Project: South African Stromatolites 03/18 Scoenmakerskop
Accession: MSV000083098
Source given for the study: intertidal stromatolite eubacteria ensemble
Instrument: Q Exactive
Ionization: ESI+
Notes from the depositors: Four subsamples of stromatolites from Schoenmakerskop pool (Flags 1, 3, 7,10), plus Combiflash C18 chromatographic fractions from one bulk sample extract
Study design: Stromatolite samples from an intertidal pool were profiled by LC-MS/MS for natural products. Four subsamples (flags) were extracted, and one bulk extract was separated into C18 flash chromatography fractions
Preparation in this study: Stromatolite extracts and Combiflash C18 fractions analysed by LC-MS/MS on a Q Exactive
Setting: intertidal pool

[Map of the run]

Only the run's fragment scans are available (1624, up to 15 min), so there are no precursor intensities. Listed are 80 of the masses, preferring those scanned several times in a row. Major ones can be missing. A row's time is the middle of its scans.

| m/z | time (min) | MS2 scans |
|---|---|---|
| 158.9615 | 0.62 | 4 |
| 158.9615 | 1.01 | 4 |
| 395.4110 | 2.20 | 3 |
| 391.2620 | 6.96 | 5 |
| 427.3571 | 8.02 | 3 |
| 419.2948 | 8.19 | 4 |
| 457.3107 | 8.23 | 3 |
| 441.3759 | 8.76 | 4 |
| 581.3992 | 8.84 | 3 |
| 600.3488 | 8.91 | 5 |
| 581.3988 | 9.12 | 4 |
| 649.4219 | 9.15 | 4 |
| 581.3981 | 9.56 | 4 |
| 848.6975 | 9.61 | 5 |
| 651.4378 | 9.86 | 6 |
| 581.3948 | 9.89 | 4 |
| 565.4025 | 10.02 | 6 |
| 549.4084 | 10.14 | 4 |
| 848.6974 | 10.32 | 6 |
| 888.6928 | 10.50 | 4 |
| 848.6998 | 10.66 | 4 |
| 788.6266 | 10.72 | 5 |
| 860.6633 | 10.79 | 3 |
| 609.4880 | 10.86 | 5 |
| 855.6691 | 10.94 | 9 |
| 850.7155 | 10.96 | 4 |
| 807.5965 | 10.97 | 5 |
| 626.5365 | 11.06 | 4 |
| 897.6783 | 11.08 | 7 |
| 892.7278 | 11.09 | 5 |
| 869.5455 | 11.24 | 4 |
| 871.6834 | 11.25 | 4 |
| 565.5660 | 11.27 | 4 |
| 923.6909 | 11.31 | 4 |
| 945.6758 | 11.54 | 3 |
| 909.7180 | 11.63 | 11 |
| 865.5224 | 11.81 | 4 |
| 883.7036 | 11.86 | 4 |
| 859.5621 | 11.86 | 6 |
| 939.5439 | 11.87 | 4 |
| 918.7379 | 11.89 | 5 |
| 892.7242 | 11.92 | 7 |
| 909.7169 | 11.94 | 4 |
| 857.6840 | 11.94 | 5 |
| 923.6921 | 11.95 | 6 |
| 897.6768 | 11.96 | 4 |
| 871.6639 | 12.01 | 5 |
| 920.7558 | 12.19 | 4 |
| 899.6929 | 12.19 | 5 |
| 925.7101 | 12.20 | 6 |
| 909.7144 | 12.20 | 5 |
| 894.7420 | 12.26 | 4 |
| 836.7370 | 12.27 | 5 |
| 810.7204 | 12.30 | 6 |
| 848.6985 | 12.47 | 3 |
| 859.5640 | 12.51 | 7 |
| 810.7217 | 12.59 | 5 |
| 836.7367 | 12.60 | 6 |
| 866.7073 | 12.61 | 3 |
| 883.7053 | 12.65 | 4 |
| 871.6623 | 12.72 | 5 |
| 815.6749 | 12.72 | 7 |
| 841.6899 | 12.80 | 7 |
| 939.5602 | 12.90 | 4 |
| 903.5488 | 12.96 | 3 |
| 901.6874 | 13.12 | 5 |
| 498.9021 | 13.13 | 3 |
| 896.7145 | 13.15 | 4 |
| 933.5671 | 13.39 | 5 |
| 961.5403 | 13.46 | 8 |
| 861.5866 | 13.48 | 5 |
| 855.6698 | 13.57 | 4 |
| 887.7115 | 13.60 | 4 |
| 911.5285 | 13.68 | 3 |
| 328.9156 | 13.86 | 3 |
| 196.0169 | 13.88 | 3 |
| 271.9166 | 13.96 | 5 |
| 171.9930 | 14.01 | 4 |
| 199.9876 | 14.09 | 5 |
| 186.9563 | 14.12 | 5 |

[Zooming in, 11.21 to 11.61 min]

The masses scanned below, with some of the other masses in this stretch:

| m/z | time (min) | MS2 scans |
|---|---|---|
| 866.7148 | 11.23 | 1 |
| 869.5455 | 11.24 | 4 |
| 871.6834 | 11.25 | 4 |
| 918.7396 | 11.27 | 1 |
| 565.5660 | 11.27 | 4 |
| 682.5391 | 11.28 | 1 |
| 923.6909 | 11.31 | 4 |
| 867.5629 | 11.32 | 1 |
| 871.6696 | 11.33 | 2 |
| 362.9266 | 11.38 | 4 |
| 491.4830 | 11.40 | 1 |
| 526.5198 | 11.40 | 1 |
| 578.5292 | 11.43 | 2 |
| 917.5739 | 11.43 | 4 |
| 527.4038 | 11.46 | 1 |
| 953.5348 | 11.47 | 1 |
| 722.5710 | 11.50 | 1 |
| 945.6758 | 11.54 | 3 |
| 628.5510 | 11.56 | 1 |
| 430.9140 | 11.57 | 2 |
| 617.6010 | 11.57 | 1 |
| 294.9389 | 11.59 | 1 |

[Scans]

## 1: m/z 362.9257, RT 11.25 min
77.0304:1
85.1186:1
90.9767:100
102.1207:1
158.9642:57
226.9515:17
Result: Likely salt cluster ion.

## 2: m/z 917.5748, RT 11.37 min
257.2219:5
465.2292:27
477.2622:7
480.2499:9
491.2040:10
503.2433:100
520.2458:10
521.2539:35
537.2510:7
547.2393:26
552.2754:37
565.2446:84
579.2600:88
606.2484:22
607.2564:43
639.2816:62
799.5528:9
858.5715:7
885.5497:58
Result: Best ion formula, uncertain: C56H77N4O7+.
Possible structures for C56H76N4O7 [M+H]+ (probability): C=Cc1c(C)c2cc3nc(c4c5nc(cc6[nH]c(cc1[nH]2)c(C)c6CC)C(C)=C5C(=O)OC4(OC)C(=O)OC)C(CCC(=O)OCC=C(C)CCCC(C)CCCC(C)CCCC(C)C)C3C 0.27; C=Cc1c2[nH]c(c1C)C=C1N=C(C(=C(O)C(=O)OC)C3=NC(=CC4=NC(=C2)C(C)=C4CC)C(C)=C3C(=O)OC)C(CCC(=O)OCC=C(C)CCCC(C)CCCC(C)CCCC(C)C)C1C 0.04; none of these 0.69
Assigned peaks: 257.2219 C14H29N2O2+; 480.2499 C27H34N3O5+; 520.2458 C29H34N3O6+; 537.2510 C32H33N4O4+; 552.2754 C35H38NO5+; 565.2446 C33H33N4O5+; 579.2600 C34H35N4O5+; 606.2484 C37H36NO7+; 607.2564 C35H35N4O6+; 639.2816 C36H39N4O7+

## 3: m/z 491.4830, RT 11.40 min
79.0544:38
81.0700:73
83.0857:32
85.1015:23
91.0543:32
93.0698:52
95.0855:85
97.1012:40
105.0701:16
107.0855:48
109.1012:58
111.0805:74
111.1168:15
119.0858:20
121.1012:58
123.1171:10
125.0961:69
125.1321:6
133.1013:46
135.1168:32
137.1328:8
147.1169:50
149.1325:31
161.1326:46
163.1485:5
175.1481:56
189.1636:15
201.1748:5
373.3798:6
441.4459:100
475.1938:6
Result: Best ion formula, uncertain: C33H63O2+.
Assigned peaks: 79.0544 C6H7+; 81.0700 C6H9+; 83.0857 C6H11+; 85.1015 C6H13+; 91.0543 C7H7+; 93.0698 C7H9+; 95.0855 C7H11+; 97.1012 C7H13+; 105.0701 C8H9+; 107.0855 C8H11+; 109.1012 C8H13+; 111.0805 C7H11O+; 111.1168 C8H15+; 119.0858 C9H11+; 121.1012 C9H13+; 123.1171 C9H15+; 125.0961 C8H13O+; 125.1321 C9H17+; 133.1013 C10H13+; 135.1168 C10H15+; 137.1328 C10H17+; 147.1169 C11H15+; 149.1325 C11H17+; 161.1326 C12H17+; 163.1485 C12H19+; 175.1481 C13H19+; 189.1636 C14H21+; 441.4459 C32H57+

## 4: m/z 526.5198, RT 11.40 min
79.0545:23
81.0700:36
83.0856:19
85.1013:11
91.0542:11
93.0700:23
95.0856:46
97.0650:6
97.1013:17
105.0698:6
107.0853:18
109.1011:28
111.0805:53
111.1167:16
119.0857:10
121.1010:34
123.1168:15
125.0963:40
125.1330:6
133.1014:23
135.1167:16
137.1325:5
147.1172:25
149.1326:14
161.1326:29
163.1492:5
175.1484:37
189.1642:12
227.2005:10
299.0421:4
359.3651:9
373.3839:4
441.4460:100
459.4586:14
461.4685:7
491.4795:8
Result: Ion C33H68NO3+, likely [M+NH4]+ of C33H64O3; structure open. Likely class: Fatty Acyls.
Possible structures for C33H64O3 [M+NH4]+ (probability): Methyl 13-oxodotriacontanoate, CCCCCCCCCCCCCCCCCCCC(=O)CCCCCCCCCCCC(=O)OC 0.21; none of these 0.79
Assigned peaks: 79.0545 C6H7+; 81.0700 C6H9+; 83.0856 C6H11+; 85.1013 C6H13+; 91.0542 C7H7+; 93.0700 C7H9+; 95.0856 C7H11+; 97.0650 C6H9O+; 97.1013 C7H13+; 105.0698 C8H9+; 107.0853 C8H11+; 109.1011 C8H13+; 111.0805 C7H11O+; 111.1167 C8H15+; 119.0857 C9H11+; 121.1010 C9H13+; 123.1168 C9H15+; 125.0963 C8H13O+; 125.1330 C9H17+; 133.1014 C10H13+; 135.1167 C10H15+; 137.1325 C10H17+; 147.1172 C11H15+; 149.1326 C11H17+; 161.1326 C12H17+; 163.1492 C12H19+; 175.1484 C13H19+; 189.1642 C14H21+; 227.2005 C14H27O2+; 441.4460 C32H57+

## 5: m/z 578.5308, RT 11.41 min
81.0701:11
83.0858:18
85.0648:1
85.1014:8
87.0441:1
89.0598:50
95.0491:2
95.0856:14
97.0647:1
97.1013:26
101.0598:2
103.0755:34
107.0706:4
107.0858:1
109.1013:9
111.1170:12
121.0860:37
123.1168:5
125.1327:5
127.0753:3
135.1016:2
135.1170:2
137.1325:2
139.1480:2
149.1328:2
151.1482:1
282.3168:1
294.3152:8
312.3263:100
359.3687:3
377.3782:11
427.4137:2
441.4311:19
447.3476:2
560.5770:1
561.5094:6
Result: Low-mass fragments fit 125.1327 C9H17+, 121.0860 C5H13O3+, 111.1170 C8H15+, 109.1013 C8H13+, 103.0755 C5H11O2+, 97.1013 C7H13+, 95.0856 C7H11+, 89.0598 C4H9O2+, 85.1014 C6H13+, 83.0858 C6H11+, 81.0701 C6H9+. Formula: undetermined. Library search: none.

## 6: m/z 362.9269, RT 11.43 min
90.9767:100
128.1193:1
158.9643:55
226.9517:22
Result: Likely salt cluster ion.

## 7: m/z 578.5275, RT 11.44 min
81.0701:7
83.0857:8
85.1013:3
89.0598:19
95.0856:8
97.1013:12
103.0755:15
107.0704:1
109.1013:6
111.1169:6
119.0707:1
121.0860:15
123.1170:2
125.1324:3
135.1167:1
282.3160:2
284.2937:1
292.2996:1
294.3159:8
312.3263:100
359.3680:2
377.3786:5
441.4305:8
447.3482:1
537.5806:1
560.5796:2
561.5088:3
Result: Low-mass fragments fit 121.0860 C5H13O3+, 111.1169 C8H15+, 109.1013 C8H13+, 103.0755 C5H11O2+, 97.1013 C7H13+, 95.0856 C7H11+, 89.0598 C4H9O2+, 83.0857 C6H11+, 81.0701 C6H9+. Formula: undetermined. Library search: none.

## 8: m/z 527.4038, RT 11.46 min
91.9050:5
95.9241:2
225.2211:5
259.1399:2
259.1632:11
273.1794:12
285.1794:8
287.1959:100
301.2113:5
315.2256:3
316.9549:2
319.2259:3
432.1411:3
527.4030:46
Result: Candidate ion formulas, none certain: C27H56N2NaO6+, score 0.08. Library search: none.

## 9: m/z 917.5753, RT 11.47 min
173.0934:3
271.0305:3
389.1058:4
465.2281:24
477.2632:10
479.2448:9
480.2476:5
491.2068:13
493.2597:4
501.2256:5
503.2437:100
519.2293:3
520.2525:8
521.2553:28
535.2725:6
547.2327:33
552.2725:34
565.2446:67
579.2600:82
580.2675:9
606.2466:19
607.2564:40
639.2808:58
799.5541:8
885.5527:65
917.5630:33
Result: Best ion formula, uncertain: C56H77N4O7+.
Possible structures for C56H76N4O7 [M+H]+ (probability): C=Cc1c(C)c2cc3nc(c4c5nc(cc6[nH]c(cc1[nH]2)c(C)c6CC)C(C)=C5C(=O)OC4(OC)C(=O)OC)C(CCC(=O)OCC=C(C)CCCC(C)CCCC(C)CCCC(C)C)C3C 0.27; C=Cc1c2[nH]c(c1C)C=C1N=C(C(=C(O)C(=O)OC)C3=NC(=CC4=NC(=C2)C(C)=C4CC)C(C)=C3C(=O)OC)C(CCC(=O)OCC=C(C)CCCC(C)CCCC(C)CCCC(C)C)C1C 0.04; none of these 0.69
Assigned peaks: 477.2632 C30H37O5+; 547.2327 C33H31N4O4+; 552.2725 C30H38N3O7+; 565.2446 C33H33N4O5+; 579.2600 C34H35N4O5+; 606.2466 C35H34N4O6+•; 607.2564 C35H35N4O6+; 639.2808 C36H39N4O7+; 885.5527 C55H73N4O6+

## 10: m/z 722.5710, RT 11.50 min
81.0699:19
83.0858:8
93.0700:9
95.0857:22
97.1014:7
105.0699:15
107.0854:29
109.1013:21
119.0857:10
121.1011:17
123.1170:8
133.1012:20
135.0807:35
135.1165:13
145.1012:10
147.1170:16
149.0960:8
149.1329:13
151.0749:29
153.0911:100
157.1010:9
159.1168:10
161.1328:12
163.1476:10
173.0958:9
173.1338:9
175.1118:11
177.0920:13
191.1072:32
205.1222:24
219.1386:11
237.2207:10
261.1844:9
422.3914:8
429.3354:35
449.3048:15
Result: Candidate ion formulas, none certain: C39H81NO8P+, score 0.83. The first would be C39H80NO8P as [M+H]+. Assuming C39H81NO8P+: assigned product ions: 449.3048 C23H46O6P+, 261.1844 C17H25O2+, 237.2207 C16H29O+, 219.1386 C14H19O2+, 205.1222 C13H17O2+, 191.1072 C12H15O2+, 177.0920 C11H13O2+, 175.1118 C12H15O+, 173.0958 C12H13O+, 163.1476 C12H19+, 161.1328 C12H17+, 159.1168 C12H15+, 157.1010 C12H13+, 153.0911 C9H13O2+, 151.0749 C9H11O2+, 149.1329 C11H17+, 149.0960 C10H13O+, 147.1170 C11H15+, 145.1012 C11H13+, 135.1165 C10H15+, 135.0807 C9H11O+, 133.1012 C10H13+, 123.1170 C9H15+, 121.1011 C9H13+, 119.0857 C9H11+, 109.1013 C8H13+, 107.0854 C8H11+, 105.0699 C8H9+, 97.1014 C7H13+, 95.0857 C7H11+, 93.0700 C7H9+, 83.0858 C6H11+, 81.0699 C6H9+. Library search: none.

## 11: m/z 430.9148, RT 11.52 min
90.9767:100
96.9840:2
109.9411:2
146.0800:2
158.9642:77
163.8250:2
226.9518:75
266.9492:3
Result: Likely salt cluster ion.

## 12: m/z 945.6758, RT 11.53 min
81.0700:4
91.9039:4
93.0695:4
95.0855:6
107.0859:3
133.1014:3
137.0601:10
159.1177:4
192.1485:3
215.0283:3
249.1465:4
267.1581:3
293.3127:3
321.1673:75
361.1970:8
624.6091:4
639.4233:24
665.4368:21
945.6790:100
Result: Low-mass fragments fit 137.0601 C8H9O2+, 95.0855 C7H11+, 93.0695 C7H9+, 81.0700 C6H9+. Formula: undetermined. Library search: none.

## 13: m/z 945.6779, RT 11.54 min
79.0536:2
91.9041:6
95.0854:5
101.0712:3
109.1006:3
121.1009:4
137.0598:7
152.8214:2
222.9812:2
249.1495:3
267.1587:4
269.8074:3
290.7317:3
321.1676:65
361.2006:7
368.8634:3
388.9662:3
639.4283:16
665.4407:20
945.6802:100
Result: Low-mass fragments fit 121.1009 C9H13+, 95.0854 C7H11+. Formula: undetermined. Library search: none.

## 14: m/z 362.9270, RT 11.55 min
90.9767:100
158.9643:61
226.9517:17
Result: Likely salt cluster ion.

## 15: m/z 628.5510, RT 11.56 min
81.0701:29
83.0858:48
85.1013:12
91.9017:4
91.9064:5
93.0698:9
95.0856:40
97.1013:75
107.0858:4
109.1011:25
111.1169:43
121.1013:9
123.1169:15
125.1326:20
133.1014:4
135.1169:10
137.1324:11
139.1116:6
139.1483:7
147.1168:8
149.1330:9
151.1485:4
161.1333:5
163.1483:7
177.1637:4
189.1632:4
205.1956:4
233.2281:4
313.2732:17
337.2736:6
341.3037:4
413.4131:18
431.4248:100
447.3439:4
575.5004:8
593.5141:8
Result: Best ion formula, uncertain: C37H74NO6+.
Assigned peaks: 81.0701 C6H9+; 83.0858 C6H11+; 85.1013 C6H13+; 93.0698 C7H9+; 95.0856 C7H11+; 97.1013 C7H13+; 109.1011 C8H13+; 111.1169 C8H15+; 121.1013 C9H13+; 123.1169 C9H15+; 125.1326 C9H17+; 135.1169 C10H15+; 137.1324 C10H17+; 139.1116 C9H15O+; 139.1483 C10H19+; 147.1168 C11H15+; 149.1330 C11H17+; 161.1333 C12H17+; 163.1483 C12H19+; 177.1637 C13H21+; 189.1632 C14H21+; 313.2732 C19H37O3+; 337.2736 C21H37O3+; 593.5141 C37H69O5+

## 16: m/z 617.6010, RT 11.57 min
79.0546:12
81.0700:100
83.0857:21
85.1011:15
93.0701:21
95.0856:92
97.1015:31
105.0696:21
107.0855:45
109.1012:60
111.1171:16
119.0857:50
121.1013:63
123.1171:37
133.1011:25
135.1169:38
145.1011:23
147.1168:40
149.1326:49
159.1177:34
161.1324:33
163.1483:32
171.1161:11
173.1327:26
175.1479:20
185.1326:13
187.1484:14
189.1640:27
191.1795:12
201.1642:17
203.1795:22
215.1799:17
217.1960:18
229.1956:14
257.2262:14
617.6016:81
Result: Low-mass fragments fit 173.1327 C13H17+, 163.1483 C12H19+, 161.1324 C12H17+, 149.1326 C11H17+, 147.1168 C11H15+, 145.1011 C11H13+, 135.1169 C10H15+, 133.1011 C10H13+, 123.1171 C9H15+, 121.1013 C9H13+, 119.0857 C9H11+, 111.1171 C8H15+, 109.1012 C8H13+, 107.0855 C8H11+, 105.0696 C8H9+, 97.1015 C7H13+, 95.0856 C7H11+, 93.0701 C7H9+, 85.1011 C6H13+, 83.0857 C6H11+, 81.0700 C6H9+, 79.0546 C6H7+. Candidate ion formulas, none certain: C45H77+, score 0.21; C40H77N2O2+, score 0.10. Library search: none.

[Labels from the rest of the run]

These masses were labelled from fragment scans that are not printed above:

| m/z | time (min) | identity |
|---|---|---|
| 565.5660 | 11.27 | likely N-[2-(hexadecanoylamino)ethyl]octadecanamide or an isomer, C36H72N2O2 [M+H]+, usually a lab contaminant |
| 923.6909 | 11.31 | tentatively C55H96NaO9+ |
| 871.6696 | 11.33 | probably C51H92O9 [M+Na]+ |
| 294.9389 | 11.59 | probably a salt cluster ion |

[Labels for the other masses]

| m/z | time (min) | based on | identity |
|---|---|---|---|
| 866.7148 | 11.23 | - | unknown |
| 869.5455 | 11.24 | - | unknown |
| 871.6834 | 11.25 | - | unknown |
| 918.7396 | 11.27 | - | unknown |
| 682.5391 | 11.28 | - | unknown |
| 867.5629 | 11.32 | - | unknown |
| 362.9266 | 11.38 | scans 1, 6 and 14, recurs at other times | probably a salt cluster ion (perhaps background, or a peak's tail) |
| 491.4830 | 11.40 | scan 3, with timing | probably [M+H-H2O]+ of the molecule that gives 526.5198 (C33H64O3) |
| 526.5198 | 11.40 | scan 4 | probably C33H64O3 [M+NH4]+ |
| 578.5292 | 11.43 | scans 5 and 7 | unknown |
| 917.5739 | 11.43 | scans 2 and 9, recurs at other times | tentatively C56H77N4O7+ (perhaps background, or a peak's tail) |
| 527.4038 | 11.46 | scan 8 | unknown |
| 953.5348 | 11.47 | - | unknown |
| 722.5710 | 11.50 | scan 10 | unknown |
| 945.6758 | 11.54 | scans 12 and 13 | unknown |
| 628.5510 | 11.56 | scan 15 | tentatively C37H74NO6+ |
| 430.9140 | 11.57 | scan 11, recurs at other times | probably a salt cluster ion (perhaps background, or a peak's tail) |
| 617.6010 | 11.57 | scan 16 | unknown |

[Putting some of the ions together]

- At 11.40 min, 2 masses probably come from one molecule, C33H64O3: 526.5198 [M+NH4]+ and 491.4830 [M+H-H2O]+.